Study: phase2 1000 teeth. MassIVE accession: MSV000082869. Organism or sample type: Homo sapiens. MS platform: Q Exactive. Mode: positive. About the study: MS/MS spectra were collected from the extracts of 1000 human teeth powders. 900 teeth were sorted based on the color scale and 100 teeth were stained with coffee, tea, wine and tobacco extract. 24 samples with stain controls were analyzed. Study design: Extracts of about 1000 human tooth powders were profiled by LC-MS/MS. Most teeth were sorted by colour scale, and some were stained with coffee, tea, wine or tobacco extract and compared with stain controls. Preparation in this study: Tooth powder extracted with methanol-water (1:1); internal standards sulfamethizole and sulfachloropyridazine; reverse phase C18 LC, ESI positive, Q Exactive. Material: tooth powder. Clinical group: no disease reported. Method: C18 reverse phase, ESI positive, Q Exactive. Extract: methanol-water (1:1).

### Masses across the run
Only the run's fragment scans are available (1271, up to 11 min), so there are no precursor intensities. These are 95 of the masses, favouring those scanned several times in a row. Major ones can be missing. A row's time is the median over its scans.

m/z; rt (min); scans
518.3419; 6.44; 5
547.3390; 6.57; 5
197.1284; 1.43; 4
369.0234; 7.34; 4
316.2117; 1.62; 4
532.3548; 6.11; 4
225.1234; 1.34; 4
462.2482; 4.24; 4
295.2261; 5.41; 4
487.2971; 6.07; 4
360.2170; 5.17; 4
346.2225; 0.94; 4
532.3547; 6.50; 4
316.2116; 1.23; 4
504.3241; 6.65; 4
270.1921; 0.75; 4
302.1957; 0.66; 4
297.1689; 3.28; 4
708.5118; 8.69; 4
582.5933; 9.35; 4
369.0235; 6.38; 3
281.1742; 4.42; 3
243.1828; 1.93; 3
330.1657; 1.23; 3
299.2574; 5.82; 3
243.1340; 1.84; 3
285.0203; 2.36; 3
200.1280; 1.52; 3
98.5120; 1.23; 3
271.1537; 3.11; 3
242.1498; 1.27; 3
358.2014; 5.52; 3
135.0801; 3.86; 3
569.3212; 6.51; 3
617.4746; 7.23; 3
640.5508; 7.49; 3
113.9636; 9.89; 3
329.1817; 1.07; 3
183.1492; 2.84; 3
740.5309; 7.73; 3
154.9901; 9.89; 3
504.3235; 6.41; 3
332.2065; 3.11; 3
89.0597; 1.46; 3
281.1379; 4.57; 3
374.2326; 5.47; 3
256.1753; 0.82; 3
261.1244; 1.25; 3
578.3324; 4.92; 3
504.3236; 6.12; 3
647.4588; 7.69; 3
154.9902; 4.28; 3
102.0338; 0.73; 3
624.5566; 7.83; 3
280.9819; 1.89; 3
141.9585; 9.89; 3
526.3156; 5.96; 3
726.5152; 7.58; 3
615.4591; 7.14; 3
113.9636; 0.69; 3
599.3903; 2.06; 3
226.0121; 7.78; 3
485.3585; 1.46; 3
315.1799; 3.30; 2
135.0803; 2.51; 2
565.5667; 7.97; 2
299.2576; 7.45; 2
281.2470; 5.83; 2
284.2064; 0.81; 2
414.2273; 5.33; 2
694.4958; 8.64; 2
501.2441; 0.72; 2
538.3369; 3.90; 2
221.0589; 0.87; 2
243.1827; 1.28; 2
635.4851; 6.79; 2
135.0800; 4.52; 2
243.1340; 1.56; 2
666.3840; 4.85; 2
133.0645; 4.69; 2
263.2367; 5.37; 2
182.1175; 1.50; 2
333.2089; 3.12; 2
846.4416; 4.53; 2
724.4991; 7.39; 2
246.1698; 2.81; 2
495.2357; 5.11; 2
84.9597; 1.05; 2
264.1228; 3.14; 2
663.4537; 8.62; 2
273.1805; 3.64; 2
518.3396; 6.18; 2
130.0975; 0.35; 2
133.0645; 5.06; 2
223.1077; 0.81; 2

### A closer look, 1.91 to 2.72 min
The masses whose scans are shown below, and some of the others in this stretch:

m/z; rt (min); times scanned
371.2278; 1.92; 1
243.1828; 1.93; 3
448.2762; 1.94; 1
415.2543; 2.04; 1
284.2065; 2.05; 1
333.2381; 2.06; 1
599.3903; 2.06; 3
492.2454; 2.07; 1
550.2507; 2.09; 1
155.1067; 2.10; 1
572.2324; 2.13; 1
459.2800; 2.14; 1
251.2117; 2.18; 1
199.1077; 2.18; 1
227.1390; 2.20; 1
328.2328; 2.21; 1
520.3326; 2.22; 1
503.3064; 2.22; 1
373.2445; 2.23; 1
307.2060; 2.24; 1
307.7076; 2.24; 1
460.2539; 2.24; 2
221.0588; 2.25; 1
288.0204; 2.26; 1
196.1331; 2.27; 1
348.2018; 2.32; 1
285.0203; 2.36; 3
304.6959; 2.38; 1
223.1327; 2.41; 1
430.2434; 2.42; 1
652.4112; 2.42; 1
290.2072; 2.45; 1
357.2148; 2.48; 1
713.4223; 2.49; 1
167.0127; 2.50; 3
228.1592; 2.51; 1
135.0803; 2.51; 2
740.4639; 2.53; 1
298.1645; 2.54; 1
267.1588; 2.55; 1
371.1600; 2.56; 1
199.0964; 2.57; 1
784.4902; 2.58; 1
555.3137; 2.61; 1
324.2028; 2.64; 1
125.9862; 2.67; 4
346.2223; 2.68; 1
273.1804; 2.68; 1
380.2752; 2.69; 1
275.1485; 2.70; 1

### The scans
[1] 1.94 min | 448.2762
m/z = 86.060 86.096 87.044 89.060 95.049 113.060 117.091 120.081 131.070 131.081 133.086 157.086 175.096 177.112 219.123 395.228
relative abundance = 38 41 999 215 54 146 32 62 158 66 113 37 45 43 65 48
Ion formula probably C18H42NO11+. Confidence 0.66.
Peak assignments: 395.228 C18H35O9+ (loss of 2 H2O + NH3); 219.123 C10H19O5+; 177.112 C8H17O4+; 175.096 C8H15O4+; 133.086 C6H13O3+; 131.070 C6H11O3+; 113.060 C6H9O2+; 95.049 C6H7O+; 89.060 C4H9O2+; 87.044 C4H7O2+

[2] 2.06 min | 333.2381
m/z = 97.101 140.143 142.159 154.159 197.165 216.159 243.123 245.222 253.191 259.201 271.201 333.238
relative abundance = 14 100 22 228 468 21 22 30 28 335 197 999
Likely formula C16H32N2O5 ([M+H]+, ion C16H33N2O5+). Confidence 0.94. Likely class: Carboxylic acids and derivatives.
Peak assignments: 333.238 precursor; 271.201 C14H27N2O3+ (loss of C2H6O2); 259.201 C13H27N2O3+ (loss of C3H6O2); 253.191 C14H25N2O2+; 245.222 C13H29N2O2+ (loss of C3H4O3); 216.159 C11H22NO3+; 197.165 C11H21N2O+; 154.159 C10H20N+; 142.159 C9H20N+; 140.143 C9H18N+

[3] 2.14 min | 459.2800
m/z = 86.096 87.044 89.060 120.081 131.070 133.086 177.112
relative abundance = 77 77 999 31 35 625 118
Best structure, with high confidence: decaethylene glycol, OCCOCCOCCOCCOCCOCCOCCOCCOCCOCCO (C20H42O11, [M+H]+). Confidence 0.91. Likely class: Organooxygen compounds.
Candidates for C20H42O11 [M+H]+, with the chance of each: decaethylene glycol, OCCOCCOCCOCCOCCOCCOCCOCCOCCOCCO (0.91); other (0.09)
Peak assignments: 177.112 C8H17O4+; 133.086 C6H13O3+; 89.060 C4H9O2+; 87.044 C4H7O2+

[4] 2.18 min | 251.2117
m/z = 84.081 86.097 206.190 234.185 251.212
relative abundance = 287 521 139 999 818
Ion formula probably C15H27N2O+. Confidence 0.80.
Peak assignments: 251.212 precursor; 234.185 C15H24NO+ (loss of NH3); 206.190 C14H24N+ (loss of CH3NO); 86.097 C5H12N+; 84.081 C5H10N+

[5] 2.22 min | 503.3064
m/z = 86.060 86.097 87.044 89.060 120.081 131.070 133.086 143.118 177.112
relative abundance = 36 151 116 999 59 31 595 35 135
Putatively undecaethylene glycol (C22H46O12, [M+H]+): OCCOCCOCCOCCOCCOCCOCCOCCOCCOCCOCCO. Belongs to Organic oxygen compounds > Organooxygen compounds.
Peak assignments: 177.112 C8H17O4+; 133.086 C6H13O3+; 131.070 C6H11O3+; 89.060 C4H9O2+; 87.044 C4H7O2+

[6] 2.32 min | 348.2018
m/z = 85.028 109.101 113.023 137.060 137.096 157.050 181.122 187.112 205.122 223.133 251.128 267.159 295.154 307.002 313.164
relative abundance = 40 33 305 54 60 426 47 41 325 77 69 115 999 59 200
Likely formula C16H26O7 ([M+NH4]+, ion C16H30NO7+). Confidence 0.96.
Peak assignments: 313.164 C16H25O6+ (loss of H2O + NH3); 295.154 C16H23O5+ (loss of 2 H2O + NH3); 267.159 C15H23O4+; 251.128 C14H19O4+; 223.133 C13H19O3+; 205.122 C13H17O2+; 187.112 C13H15O+; 181.122 C11H17O2+; 157.050 C7H9O4+; 137.096 C9H13O+; 137.060 C8H9O2+; 113.023 C5H5O3+

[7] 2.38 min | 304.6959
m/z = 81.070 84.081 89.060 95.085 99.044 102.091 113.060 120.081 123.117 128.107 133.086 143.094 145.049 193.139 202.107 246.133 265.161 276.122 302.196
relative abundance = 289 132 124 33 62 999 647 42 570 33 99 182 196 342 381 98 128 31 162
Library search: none. Formula: undetermined. By mass alone: 102.091 C5H12NO+, 99.044 C5H7O2+, 89.060 C4H9O2+, 84.081 C5H10N+, 81.070 C6H9+.

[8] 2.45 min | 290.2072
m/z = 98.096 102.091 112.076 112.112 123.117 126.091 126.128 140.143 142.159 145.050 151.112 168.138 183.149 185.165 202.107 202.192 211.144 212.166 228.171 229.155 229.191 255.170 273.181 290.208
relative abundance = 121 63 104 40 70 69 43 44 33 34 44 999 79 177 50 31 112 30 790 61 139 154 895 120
The ion is C13H28N3O4+. Confidence 0.97. Likely class: Carboxylic acids and derivatives.
Peak assignments: 290.208 precursor; 273.181 C13H25N2O4+ (loss of NH3); 255.170 C13H23N2O3+ (loss of H2O + NH3); 229.191 C12H25N2O2+ (loss of CH3NO2); 229.155 C11H21N2O3+ (loss of C2H7NO); 228.171 C11H22N3O2+ (loss of C2H6O2); 211.144 C11H19N2O2+; 202.107 C9H16NO4+ (loss of C4H12N2); 185.165 C10H21N2O+; 183.149 C10H19N2O+; 168.138 C10H18NO+; 151.112 C10H15O+; 140.143 C9H18N+; 126.128 C8H16N+; 126.091 C7H12NO+; 123.117 C9H15+; 112.112 C7H14N+; 112.076 C6H10NO+; 102.091 C5H12NO+; 98.096 C6H12N+

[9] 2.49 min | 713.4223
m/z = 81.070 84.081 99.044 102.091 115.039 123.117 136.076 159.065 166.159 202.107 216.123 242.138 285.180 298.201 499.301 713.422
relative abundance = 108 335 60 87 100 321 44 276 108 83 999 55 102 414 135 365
Ion formula probably C36H61N2O12+. Confidence 0.67.
Peak assignments: 713.422 precursor; 499.301 C25H43N2O8+; 298.201 C16H28NO4+; 285.180 C14H25N2O4+; 242.138 C12H20NO4+; 216.123 C10H18NO4+; 202.107 C9H16NO4+; 166.159 C11H20N+; 159.065 C7H11O4+; 136.076 C8H10NO+; 123.117 C9H15+; 115.039 C5H7O3+; 102.091 C5H12NO+; 99.044 C5H7O2+; 84.081 C5H10N+; 81.070 C6H9+

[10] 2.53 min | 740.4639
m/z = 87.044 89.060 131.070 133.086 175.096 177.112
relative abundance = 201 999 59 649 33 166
[M+NH4]+ of C32H66O17, probably HO-PEG16-OH, OCCOCCOCCOCCOCCOCCOCCOCCOCCOCCOCCOCCOCCOCCOCCOCCO. Confidence 0.84. Likely class: Organooxygen compounds.
Candidates for C32H66O17 [M+NH4]+, with the chance of each: HO-PEG16-OH, OCCOCCOCCOCCOCCOCCOCCOCCOCCOCCOCCOCCOCCOCCOCCOCCO (0.84); other (0.16)
Peak assignments: 177.112 C8H17O4+; 133.086 C6H13O3+; 131.070 C6H11O3+; 89.060 C4H9O2+; 87.044 C4H7O2+

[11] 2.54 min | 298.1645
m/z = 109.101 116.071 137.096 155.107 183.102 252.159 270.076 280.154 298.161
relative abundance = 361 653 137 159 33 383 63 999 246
Likely formula C15H23NO5 ([M+H]+, ion C15H24NO5+). Confidence 0.99. Likely class: Carboxylic acids and derivatives.
Candidates for C15H23NO5 [M+H]+, with the chance of each: CC1(C(=O)N2CCCC2C(=O)O)CCC(C(=O)O)C1(C)C (0.15); CC1(C(=O)O)CCC(C(=O)N2CCCC2C(=O)O)C1(C)C (in silico) (0.13); other (0.72)
Peak assignments: 298.161 precursor; 280.154 C15H22NO4+ (loss of H2O); 252.159 C14H22NO3+ (loss of CH2O2); 155.107 C9H15O2+; 137.096 C9H13O+; 116.071 C5H10NO2+; 109.101 C8H13+

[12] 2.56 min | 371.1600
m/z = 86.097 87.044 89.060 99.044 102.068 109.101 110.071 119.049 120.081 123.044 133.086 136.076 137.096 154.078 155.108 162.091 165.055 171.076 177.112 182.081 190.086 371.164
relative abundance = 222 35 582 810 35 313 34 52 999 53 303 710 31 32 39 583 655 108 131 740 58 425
[M+H]+ of C20H22N2O5; a weak lead is CC(=O)NC(Cc1ccccc1)C(=O)NC(Cc1ccc(O)cc1)C(=O)O or something close to it. Confidence 0.64. Likely class: Carboxylic acids and derivatives.
Peak assignments: 371.164 precursor; 190.086 C11H12NO2+; 182.081 C9H12NO3+; 171.076 C7H11N2O3+; 165.055 C9H9O3+; 162.091 C10H12NO+; 136.076 C8H10NO+; 123.044 C7H7O2+; 120.081 C8H10N+; 119.049 C8H7O+; 109.101 C8H13+; 99.044 C5H7O2+; 86.097 C5H12N+

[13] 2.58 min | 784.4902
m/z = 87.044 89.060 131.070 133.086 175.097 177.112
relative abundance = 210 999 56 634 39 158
[M+NH4]+ of C34H70O18, probably HO-PEG17-OH, OCCOCCOCCOCCOCCOCCOCCOCCOCCOCCOCCOCCOCCOCCOCCOCCOCCO. Confidence 0.87. Likely class: Organooxygen compounds.
Candidates for C34H70O18 [M+NH4]+, with the chance of each: HO-PEG17-OH, OCCOCCOCCOCCOCCOCCOCCOCCOCCOCCOCCOCCOCCOCCOCCOCCOCCO (0.87); other (0.13)
Peak assignments: 177.112 C8H17O4+; 133.086 C6H13O3+; 131.070 C6H11O3+; 89.060 C4H9O2+; 87.044 C4H7O2+

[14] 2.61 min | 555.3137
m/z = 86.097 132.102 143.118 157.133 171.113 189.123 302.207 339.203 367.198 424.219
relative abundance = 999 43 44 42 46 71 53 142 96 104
Likely formula C25H42N6O8 ([M+H]+, ion C25H43N6O8+). Confidence 0.74.
Peak assignments: 424.219 C19H30N5O6+; 367.198 C17H27N4O5+; 302.207 C14H28N3O4+; 189.123 C8H17N2O3+; 171.113 C8H15N2O2+; 157.133 C8H17N2O+; 143.118 C7H15N2O+; 132.102 C6H14NO2+; 86.097 C5H12N+

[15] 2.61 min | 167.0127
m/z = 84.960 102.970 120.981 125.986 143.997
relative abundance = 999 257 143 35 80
Likely inorganic or metal-containing ion. Confidence 0.80.

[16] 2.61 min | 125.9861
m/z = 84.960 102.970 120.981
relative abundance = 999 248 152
Probably not a sample metabolite as such: calcium adduct ion, CaC3H4NO2+. Confidence 0.65.

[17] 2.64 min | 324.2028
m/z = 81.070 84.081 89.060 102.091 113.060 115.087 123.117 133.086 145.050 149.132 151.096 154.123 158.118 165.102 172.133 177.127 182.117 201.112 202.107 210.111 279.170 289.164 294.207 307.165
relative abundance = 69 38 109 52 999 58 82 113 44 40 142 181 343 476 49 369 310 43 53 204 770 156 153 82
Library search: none. Ranked ion formulas (unconfirmed): C15H26N5O3+, score 0.25. By mass alone: 165.102 C9H13N2O+, 158.118 C8H16NO2+, 154.123 C9H16NO+, 133.086 C6H13O3+, 123.117 C9H15+, 115.087 C5H11N2O+, 113.060 C6H9O2+, 102.091 C5H12NO+, 89.060 C4H9O2+, 81.070 C6H9+.

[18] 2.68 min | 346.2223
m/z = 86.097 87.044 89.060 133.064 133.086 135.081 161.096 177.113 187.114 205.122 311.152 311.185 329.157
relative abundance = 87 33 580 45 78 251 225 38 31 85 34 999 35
Likely formula C17H28O6 ([M+NH4]+, ion C17H32NO6+). Confidence 0.89.
Peak assignments: 311.185 C17H27O5+ (loss of H2O + NH3); 161.096 C11H13O+; 135.081 C9H11O+; 133.086 C6H13O3+; 133.064 C9H9O+; 89.060 C4H9O2+

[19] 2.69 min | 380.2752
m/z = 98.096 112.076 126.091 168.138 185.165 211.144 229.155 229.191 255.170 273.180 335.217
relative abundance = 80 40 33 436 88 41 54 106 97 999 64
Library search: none. Formula: undetermined. By mass alone: 168.138 C10H18NO+, 98.096 C6H12N+.

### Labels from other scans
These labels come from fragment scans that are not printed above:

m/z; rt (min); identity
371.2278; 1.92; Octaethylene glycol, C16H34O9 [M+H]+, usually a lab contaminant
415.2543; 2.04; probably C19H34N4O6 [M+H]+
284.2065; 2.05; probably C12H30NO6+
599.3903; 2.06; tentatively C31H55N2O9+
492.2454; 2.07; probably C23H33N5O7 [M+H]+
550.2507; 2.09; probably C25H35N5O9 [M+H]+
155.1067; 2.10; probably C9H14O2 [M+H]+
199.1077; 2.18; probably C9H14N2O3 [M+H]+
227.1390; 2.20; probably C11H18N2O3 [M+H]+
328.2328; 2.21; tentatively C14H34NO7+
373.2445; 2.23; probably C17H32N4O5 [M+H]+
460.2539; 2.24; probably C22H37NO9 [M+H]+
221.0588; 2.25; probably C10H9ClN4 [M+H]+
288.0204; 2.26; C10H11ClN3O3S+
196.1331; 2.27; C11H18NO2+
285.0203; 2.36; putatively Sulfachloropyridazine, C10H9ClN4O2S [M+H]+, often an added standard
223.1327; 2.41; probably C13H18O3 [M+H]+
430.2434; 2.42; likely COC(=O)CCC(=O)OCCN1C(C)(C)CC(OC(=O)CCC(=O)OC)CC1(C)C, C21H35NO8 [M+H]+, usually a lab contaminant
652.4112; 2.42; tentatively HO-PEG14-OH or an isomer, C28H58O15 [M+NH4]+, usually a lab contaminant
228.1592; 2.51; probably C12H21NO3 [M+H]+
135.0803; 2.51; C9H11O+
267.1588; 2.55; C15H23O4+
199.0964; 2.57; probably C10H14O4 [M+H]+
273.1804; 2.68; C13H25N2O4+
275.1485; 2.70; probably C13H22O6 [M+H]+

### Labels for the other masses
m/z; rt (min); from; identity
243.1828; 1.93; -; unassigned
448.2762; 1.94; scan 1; tentatively C18H42NO11+
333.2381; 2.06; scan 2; probably C16H32N2O5 [M+H]+
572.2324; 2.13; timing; probably [M+Na]+ of the molecule that gives 550.2507 (C25H35N5O9)
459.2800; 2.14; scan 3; decaethylene glycol, C20H42O11 [M+H]+, usually a lab contaminant
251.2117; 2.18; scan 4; tentatively C15H27N2O+
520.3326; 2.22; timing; probably [M+NH4]+ of the molecule that gives 503.3064 (putatively undecaethylene glycol), usually a lab contaminant
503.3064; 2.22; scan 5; putatively undecaethylene glycol, C22H46O12 [M+H]+, usually a lab contaminant
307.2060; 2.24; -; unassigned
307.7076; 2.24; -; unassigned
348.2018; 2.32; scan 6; probably C16H26O7 [M+NH4]+
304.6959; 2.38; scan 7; unassigned
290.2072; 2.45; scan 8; C13H28N3O4+
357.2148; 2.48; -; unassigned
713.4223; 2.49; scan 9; tentatively C36H61N2O12+
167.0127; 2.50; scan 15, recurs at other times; probably an inorganic or metal-containing ion (perhaps background, or a peak's tail)
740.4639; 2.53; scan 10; likely HO-PEG16-OH, C32H66O17 [M+NH4]+, usually a lab contaminant
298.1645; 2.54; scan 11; probably C15H23NO5 [M+H]+
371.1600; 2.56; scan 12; tentatively CC(=O)NC(Cc1ccccc1)C(=O)NC(Cc1ccc(O)cc1)C(=O)O or an isomer, C20H22N2O5 [M+H]+
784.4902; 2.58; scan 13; likely HO-PEG17-OH, C34H70O18 [M+NH4]+, usually a lab contaminant
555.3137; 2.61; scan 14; probably C25H42N6O8 [M+H]+
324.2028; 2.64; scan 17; unassigned
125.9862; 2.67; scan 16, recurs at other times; probably a calcium adduct ion (perhaps background, or a peak's tail)
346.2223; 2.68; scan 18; probably C17H28O6 [M+NH4]+
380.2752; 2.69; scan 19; unassigned

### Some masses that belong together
- At 2.09 min, 2 masses probably come from one molecule, C25H35N5O9: 550.2507 [M+H]+ and 572.2324 [M+Na]+.
- At 2.22 min, 2 masses probably come from one molecule, putatively undecaethylene glycol (C22H46O12), usually a lab contaminant: 503.3064 [M+H]+ and 520.3326 [M+NH4]+.